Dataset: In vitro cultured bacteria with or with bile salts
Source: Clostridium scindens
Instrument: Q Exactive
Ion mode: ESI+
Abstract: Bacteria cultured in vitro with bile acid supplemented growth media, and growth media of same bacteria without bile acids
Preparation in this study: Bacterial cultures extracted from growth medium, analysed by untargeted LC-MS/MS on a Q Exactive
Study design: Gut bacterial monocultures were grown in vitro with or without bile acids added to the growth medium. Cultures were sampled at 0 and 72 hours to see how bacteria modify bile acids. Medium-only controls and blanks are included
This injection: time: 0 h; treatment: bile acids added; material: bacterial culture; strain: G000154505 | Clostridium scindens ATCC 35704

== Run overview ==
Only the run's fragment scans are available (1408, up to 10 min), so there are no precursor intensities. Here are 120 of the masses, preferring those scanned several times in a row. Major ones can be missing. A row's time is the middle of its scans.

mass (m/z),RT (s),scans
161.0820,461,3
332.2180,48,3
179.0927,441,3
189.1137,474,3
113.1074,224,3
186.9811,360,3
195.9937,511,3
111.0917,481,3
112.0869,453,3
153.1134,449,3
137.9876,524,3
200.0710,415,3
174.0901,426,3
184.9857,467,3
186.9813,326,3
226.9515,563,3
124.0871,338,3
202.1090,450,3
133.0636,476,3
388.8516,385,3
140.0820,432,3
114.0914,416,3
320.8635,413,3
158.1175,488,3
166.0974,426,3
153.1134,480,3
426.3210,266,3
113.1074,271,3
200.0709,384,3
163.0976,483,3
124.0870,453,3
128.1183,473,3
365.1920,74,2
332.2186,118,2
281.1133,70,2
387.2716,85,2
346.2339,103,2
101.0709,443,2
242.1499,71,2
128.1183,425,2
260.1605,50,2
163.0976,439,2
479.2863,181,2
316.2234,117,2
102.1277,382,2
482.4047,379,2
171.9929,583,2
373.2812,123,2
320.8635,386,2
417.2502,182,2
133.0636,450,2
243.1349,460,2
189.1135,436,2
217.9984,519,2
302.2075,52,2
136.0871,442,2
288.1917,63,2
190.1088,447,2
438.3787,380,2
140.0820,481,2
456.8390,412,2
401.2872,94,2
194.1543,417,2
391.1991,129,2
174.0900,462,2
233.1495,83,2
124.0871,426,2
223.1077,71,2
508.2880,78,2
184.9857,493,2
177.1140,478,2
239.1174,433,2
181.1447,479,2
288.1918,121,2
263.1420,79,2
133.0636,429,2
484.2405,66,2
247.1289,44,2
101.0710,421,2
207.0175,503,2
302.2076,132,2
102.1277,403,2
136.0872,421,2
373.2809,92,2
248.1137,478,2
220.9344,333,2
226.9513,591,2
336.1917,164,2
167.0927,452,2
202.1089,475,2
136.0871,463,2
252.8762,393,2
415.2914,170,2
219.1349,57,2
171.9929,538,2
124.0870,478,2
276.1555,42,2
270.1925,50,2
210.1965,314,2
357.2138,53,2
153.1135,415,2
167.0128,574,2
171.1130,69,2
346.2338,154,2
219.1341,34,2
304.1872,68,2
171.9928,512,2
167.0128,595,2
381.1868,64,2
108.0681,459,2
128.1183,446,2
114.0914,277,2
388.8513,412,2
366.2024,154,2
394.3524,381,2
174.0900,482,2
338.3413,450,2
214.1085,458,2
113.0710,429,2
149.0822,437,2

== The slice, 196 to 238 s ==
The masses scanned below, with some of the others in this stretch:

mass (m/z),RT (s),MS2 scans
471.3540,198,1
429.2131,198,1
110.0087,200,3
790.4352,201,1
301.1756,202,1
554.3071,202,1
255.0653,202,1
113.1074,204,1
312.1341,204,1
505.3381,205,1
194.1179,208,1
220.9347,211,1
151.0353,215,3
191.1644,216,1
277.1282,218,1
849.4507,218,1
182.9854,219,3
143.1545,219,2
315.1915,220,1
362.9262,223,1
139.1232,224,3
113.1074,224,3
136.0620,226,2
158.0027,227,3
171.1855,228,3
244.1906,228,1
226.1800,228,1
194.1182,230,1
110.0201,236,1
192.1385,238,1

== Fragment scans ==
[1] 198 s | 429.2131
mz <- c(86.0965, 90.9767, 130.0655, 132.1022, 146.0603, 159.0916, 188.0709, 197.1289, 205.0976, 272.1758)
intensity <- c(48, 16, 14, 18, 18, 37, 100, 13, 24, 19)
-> Ion C22H29N4O5+, likely [M+H]+ of C22H28N4O5; structure open.
Candidates, with the chance of each:
  CC(C)CC(NC(=O)C1CCC(=O)N1)C(=O)NC(Cc1c[nH]c2ccccc12)C(=O)O as [M+H]+ (in silico), p=0.07
  CC(C)CC(NC(=O)C(N)CCC(=O)O)C(=O)NC(Cc1c[nH]c2ccccc12)C(=O)O as [M+H-H2O]+, p=0.04
  none of these, p=0.89
Peaks:
  86.0965: C5H12N+
  130.0655: C9H8N+
  132.1022: C6H14NO2+
  146.0603: C9H8NO+
  159.0916: C10H11N2+
  188.0709: C11H10NO2+
  197.1289: C10H17N2O2+
  205.0976: C11H13N2O2+
  272.1758: C16H22N3O+

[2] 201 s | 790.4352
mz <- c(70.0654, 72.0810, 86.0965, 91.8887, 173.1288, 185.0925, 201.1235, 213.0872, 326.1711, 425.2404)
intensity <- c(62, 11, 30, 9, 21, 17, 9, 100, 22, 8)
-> Ion C38H60N7O11+, likely [M+H]+ of C38H59N7O11; structure open.
Peaks:
  70.0654: C4H8N+
  72.0810: C4H10N+
  86.0965: C5H12N+
  173.1288: C8H17N2O2+
  185.0925: C8H13N2O3+
  201.1235: C9H17N2O3+
  213.0872: C9H13N2O4+
  326.1711: C15H24N3O5+
  425.2404: C20H33N4O6+

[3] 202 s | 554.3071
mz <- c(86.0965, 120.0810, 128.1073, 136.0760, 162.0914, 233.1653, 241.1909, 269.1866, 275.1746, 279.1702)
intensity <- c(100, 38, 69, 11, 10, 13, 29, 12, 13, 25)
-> Small ions: 136.0760 C8H10NO+, 128.1073 C7H14NO+, 120.0810 C8H10N+, 86.0965 C5H12N+. Possible markers: 120.0810 (phenylalanine immonium), 86.0965 (leucine or isoleucine immonium). Formula: undetermined. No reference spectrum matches.

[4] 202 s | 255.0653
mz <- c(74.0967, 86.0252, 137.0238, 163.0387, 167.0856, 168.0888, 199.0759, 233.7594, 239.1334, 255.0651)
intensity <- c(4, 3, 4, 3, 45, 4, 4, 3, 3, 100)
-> Ion C15H11O4+, likely [M+H]+ of C15H10O4; structure open.
Candidates for C15H10O4 [M+H]+, with the chance of each:
  Daidzein, O=c1c(-c2ccc(O)cc2)coc2cc(O)ccc12, p=0.33
  8-hydroxy-4-(4-hydroxyphenyl)chromen-2-one, O=c1cc(-c2ccc(O)cc2)c2cccc(O)c2o1, p=0.15
  none of these, p=0.52
Peaks:
  137.0238: C7H5O3+
  163.0387: C9H7O3+
  167.0856: C13H11+
  199.0759: C13H11O2+
  255.0651: precursor

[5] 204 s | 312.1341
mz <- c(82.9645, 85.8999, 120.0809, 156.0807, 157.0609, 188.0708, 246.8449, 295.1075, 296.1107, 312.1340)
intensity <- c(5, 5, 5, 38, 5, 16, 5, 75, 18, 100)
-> Ion C17H18N3O3+, likely [M+H]+ of C17H17N3O3; structure open.
Peaks:
  120.0809: C8H10N+
  156.0807: C11H10N+
  157.0609: C6H9N2O3+
  188.0708: C11H10NO2+
  295.1075: C17H15N2O3+
  312.1340: precursor

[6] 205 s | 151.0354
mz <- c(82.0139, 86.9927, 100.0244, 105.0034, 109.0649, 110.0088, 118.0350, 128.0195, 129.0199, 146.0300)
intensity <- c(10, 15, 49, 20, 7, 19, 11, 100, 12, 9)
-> Likely magnesium adduct ion: MgC5H7N2O2+.

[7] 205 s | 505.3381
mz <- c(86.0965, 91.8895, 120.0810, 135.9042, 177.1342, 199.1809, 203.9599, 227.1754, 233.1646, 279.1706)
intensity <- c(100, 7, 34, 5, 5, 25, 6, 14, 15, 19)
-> [M+H]+ of C27H44N4O5; a weak lead is CC(C)CC(N)C(=O)NC(CC(C)C)C(=O)NC(CC(C)C)C(=O)NC(Cc1ccccc1)C(=O)O or something close to it. Class: Polypeptides.
Candidates for C27H44N4O5 [M+H]+, with the chance of each:
  CC(C)CC(N)C(=O)NC(CC(C)C)C(=O)NC(CC(C)C)C(=O)NC(Cc1ccccc1)C(=O)O, p=0.15
  CCC(C)C(N)C(=O)NC(C(=O)NC(C(=O)NC(Cc1ccccc1)C(=O)O)C(C)CC)C(C)CC, p=0.06
  none of these, p=0.79
Peaks:
  86.0965: C5H12N+
  120.0810: C8H10N+
  177.1342: C6H17N4O2+
  199.1809: C11H23N2O+
  227.1754: C12H23N2O2+
  233.1646: C14H21N2O+
  279.1706: C15H23N2O3+

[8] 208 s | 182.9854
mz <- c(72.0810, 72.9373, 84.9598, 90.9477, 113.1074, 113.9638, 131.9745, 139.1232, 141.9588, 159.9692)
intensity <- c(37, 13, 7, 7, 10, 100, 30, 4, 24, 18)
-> Likely iron adduct ion: FeC5H7N2O2+.

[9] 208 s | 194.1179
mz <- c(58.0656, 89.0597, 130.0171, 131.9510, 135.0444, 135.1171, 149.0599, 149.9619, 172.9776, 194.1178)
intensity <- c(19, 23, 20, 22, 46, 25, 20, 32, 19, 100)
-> Composition C11H16NO2+; not identified further. This scan alone may not settle the call.

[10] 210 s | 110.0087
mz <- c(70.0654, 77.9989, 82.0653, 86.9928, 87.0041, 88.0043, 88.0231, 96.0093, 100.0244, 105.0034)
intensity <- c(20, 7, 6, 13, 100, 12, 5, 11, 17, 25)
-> Likely magnesium adduct ion: MgC3H4NO2+.

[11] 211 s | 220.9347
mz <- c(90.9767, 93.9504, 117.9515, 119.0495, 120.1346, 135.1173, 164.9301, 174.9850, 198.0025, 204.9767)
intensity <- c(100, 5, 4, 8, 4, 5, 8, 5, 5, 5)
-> Likely inorganic or metal-containing ion. This scan alone may not settle the call.

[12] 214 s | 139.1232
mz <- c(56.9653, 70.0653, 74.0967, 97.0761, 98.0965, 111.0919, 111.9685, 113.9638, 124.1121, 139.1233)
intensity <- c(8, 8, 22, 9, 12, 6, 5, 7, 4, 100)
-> Ion formula probably C8H15N2+. This scan alone may not settle the call.
Peaks:
  70.0653: C4H8N+
  74.0967: C4H12N+
  97.0761: C5H9N2+
  98.0965: C6H12N+
  111.0919: C6H11N2+
  139.1233: precursor

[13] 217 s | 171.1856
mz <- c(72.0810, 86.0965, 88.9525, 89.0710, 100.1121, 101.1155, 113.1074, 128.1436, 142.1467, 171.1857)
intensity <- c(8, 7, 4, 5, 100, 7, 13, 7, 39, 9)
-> Ion C10H23N2+, likely [M+H]+ of C10H22N2; structure open.
Candidates for C10H22N2 [M+H]+, with the chance of each:
  N,N,N',N'-tetraethylethene-1,2-diamine, CCN(C=CN(CC)CC)CC, p=0.17
  none of these, p=0.83
Peaks:
  72.0810: C4H10N+
  86.0965: C5H12N+
  100.1121: C6H14N+
  113.1074: C6H13N2+
  128.1436: C8H18N+
  171.1857: precursor

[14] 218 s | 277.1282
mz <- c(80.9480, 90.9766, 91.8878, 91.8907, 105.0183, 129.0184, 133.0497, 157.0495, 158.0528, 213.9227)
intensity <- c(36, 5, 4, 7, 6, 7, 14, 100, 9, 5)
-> Likely Triethyl citrate, CCOC(=O)CC(O)(CC(=O)OCC)C(=O)OCC (C12H20O7, [M+H]+). Class: Carboxylic acids and derivatives. This scan alone may not settle the call.
Candidates for C12H20O7 [M+H]+, with the chance of each:
  Triethyl citrate, CCOC(=O)CC(O)(CC(=O)OCC)C(=O)OCC, p=0.88
  none of these, p=0.12
Peaks:
  105.0183: C3H5O4+
  129.0184: C5H5O4+
  133.0497: C5H9O4+
  157.0495: C7H9O4+

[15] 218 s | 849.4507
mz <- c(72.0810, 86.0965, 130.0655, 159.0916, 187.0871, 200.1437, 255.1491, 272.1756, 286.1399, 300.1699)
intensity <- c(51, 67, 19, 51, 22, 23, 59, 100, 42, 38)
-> [M+H]+ of C43H60N8O10; a weak lead is CCC(C)C(NC(=O)C(N)Cc1c[nH]c2ccccc12)C(=O)NC(CC(C)C)C(=O)NCC(=O)NC(CC(=O)O)C(=O)NC(C(=O)NC(Cc1ccccc1)C(=O)O)C(C)C or something close to it. Class: Polypeptides.
Peaks:
  72.0810: C4H10N+
  86.0965: C5H12N+
  130.0655: C9H8N+
  159.0916: C10H11N2+
  187.0871: C11H11N2O+
  200.1437: C14H18N+
  255.1491: C16H19N2O+
  272.1756: C16H22N3O+
  286.1399: C12H20N3O5+

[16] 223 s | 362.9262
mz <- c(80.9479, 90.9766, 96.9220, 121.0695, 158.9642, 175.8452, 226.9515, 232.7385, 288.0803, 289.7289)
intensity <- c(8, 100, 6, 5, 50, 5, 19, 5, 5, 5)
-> Likely salt cluster ion.

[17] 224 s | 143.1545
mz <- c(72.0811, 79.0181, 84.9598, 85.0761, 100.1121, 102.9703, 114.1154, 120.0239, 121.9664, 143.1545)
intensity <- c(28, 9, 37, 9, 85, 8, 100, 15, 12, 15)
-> Ion C8H19N2+, likely [M+H]+ of C8H18N2; structure open.
Peaks:
  72.0811: C4H10N+
  85.0761: C4H9N2+
  100.1121: C6H14N+
  143.1545: precursor

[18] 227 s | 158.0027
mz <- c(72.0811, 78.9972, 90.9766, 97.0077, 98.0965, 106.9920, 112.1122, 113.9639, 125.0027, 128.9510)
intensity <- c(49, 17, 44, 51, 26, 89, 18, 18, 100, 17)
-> Formula: undetermined. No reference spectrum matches.

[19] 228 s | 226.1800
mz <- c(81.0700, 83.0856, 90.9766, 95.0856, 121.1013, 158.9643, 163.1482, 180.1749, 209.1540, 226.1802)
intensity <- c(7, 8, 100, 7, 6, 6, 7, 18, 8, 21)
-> Ion formula probably C13H24NO2+. Some main peaks are unassigned, so the spectrum may be mixed.

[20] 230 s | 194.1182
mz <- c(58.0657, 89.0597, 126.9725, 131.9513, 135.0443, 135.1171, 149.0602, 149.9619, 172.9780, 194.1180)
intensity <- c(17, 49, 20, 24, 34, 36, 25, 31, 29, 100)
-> Composition C11H16NO2+; not identified further. This scan alone may not settle the call.

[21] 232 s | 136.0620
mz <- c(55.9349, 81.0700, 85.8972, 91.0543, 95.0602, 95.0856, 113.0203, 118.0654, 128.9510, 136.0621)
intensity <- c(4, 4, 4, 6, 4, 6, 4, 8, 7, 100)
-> Ion formula probably C5H6N5+.

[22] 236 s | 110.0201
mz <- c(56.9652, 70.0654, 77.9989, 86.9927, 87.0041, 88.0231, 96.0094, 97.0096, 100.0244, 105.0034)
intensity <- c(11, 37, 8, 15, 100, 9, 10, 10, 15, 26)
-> Likely inorganic or metal-containing ion.

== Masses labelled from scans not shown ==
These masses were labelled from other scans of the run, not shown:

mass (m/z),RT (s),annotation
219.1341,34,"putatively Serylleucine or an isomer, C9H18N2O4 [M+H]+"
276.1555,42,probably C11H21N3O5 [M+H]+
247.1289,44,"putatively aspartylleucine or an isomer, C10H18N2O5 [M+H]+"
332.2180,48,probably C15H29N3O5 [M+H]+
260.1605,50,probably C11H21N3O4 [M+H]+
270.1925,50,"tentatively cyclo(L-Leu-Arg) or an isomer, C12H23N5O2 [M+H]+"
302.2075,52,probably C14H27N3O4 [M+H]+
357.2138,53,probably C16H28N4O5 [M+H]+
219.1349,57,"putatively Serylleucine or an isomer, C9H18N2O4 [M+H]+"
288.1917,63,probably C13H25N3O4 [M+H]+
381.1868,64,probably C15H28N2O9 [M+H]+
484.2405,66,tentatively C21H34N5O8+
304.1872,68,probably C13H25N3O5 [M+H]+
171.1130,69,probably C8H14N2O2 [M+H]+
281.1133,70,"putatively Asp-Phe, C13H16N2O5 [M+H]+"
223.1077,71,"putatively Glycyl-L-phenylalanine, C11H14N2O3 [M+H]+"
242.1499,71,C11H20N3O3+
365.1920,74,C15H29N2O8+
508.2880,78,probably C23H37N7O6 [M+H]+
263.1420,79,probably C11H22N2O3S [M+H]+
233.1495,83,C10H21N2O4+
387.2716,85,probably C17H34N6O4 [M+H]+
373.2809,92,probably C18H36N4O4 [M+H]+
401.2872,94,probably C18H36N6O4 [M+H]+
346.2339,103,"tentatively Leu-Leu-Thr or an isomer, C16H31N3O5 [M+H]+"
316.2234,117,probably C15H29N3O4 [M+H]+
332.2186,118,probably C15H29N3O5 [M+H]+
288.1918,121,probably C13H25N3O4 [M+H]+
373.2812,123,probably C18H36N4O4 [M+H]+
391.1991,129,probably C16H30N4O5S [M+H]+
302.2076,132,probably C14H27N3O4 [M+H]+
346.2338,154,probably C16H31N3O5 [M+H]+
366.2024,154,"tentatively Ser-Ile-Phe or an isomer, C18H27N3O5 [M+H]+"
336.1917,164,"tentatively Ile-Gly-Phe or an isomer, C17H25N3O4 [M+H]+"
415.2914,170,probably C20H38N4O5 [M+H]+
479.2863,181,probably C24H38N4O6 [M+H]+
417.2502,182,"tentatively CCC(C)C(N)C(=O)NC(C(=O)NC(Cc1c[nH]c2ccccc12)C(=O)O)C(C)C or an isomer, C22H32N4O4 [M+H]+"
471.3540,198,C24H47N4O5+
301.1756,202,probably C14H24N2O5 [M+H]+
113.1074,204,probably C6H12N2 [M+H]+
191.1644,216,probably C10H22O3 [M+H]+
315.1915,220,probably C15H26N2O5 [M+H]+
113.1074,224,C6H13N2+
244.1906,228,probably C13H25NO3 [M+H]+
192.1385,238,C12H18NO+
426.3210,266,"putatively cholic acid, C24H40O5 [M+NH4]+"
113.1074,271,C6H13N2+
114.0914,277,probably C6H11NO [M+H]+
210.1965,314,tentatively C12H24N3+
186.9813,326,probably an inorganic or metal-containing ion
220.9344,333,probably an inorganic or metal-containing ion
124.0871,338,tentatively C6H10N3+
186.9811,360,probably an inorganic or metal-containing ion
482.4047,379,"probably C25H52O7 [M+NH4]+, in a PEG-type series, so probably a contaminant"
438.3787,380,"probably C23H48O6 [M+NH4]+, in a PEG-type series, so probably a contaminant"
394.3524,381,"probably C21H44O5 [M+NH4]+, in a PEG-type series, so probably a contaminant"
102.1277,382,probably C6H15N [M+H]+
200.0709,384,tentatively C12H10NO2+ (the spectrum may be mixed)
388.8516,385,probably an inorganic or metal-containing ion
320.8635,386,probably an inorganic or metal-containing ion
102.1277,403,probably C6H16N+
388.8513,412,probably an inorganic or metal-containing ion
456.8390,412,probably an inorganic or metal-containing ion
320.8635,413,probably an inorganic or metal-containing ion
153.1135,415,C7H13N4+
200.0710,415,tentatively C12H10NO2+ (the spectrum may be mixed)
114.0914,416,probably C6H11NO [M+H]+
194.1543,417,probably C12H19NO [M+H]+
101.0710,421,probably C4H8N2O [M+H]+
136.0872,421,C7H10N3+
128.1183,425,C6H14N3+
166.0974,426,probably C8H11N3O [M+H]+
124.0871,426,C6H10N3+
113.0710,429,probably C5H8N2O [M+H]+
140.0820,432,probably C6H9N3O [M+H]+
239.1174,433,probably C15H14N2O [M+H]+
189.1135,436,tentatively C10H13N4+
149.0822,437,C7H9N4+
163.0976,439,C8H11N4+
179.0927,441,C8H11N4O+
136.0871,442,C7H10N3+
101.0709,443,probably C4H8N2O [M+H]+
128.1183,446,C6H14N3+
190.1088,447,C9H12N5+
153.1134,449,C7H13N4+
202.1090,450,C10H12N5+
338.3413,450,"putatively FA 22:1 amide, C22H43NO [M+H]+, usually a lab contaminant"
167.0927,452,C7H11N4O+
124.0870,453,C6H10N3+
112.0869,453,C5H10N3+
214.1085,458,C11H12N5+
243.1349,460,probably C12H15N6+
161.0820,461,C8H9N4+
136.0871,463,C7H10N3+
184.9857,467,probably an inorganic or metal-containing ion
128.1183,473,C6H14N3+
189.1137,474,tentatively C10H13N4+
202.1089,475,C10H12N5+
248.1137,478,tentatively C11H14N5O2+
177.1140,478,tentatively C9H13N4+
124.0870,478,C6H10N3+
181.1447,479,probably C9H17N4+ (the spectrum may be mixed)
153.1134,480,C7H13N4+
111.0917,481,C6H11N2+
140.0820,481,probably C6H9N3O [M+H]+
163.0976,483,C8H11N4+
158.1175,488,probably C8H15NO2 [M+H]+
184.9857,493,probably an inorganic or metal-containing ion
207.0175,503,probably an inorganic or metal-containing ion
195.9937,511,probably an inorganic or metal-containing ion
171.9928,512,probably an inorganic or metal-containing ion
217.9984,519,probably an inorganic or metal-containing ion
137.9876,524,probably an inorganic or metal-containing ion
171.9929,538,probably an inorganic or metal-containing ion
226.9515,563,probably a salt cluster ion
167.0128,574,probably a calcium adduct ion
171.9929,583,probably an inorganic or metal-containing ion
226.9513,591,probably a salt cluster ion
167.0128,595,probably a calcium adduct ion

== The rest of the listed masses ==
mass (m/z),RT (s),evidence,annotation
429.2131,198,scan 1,probably C22H28N4O5 [M+H]+
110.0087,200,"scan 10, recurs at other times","probably a magnesium adduct ion (perhaps background, or a peak's tail)"
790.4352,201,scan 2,probably C38H59N7O11 [M+H]+
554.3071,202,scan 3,unassigned
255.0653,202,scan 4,probably C15H10O4 [M+H]+
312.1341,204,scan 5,probably C17H17N3O3 [M+H]+
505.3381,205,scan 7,"tentatively CC(C)CC(N)C(=O)NC(CC(C)C)C(=O)NC(CC(C)C)C(=O)NC(Cc1ccccc1)C(=O)O or an isomer, C27H44N4O5 [M+H]+"
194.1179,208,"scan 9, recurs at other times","probably C11H16NO2+ (perhaps background, or a peak's tail)"
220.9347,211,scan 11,probably an inorganic or metal-containing ion
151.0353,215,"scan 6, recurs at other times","probably a magnesium adduct ion (perhaps background, or a peak's tail)"
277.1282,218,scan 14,"likely Triethyl citrate, C12H20O7 [M+H]+, usually a lab contaminant"
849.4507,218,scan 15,"tentatively CCC(C)C(NC(=O)C(N)Cc1c[nH]c2ccccc12)C(=O)NC(CC(C)C)C(=O)NCC(=O)NC(CC(=O)O)C(=O)NC(C(=O)NC(Cc1ccccc1)C(=O)O)C(C)C or an isomer, C43H60N8O10 [M+H]+"
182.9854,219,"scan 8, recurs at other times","probably an iron adduct ion (perhaps background, or a peak's tail)"
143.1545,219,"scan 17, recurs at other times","probably C8H18N2 [M+H]+ (perhaps background, or a peak's tail)"
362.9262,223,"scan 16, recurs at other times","probably a salt cluster ion (perhaps background, or a peak's tail)"
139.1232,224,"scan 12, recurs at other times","tentatively C8H15N2+ (perhaps background, or a peak's tail)"
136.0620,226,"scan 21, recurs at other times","tentatively C5H6N5+ (perhaps background, or a peak's tail)"
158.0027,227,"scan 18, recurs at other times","unassigned (perhaps background, or a peak's tail)"
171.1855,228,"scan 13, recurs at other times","probably C10H22N2 [M+H]+ (perhaps background, or a peak's tail)"
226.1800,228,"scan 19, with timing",probably [M+H-H2O]+ of the molecule that gives 244.1906 (C13H25NO3)
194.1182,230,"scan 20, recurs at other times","probably C11H16NO2+ (perhaps background, or a peak's tail)"
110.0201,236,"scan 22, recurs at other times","probably an inorganic or metal-containing ion (perhaps background, or a peak's tail)"
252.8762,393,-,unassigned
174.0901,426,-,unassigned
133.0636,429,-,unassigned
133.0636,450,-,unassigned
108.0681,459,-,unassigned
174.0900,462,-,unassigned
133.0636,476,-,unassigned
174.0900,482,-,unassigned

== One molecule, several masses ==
- At 228 s, 2 masses probably come from one molecule, C13H25NO3: 244.1906 [M+H]+ and 226.1800 [M+H-H2O]+.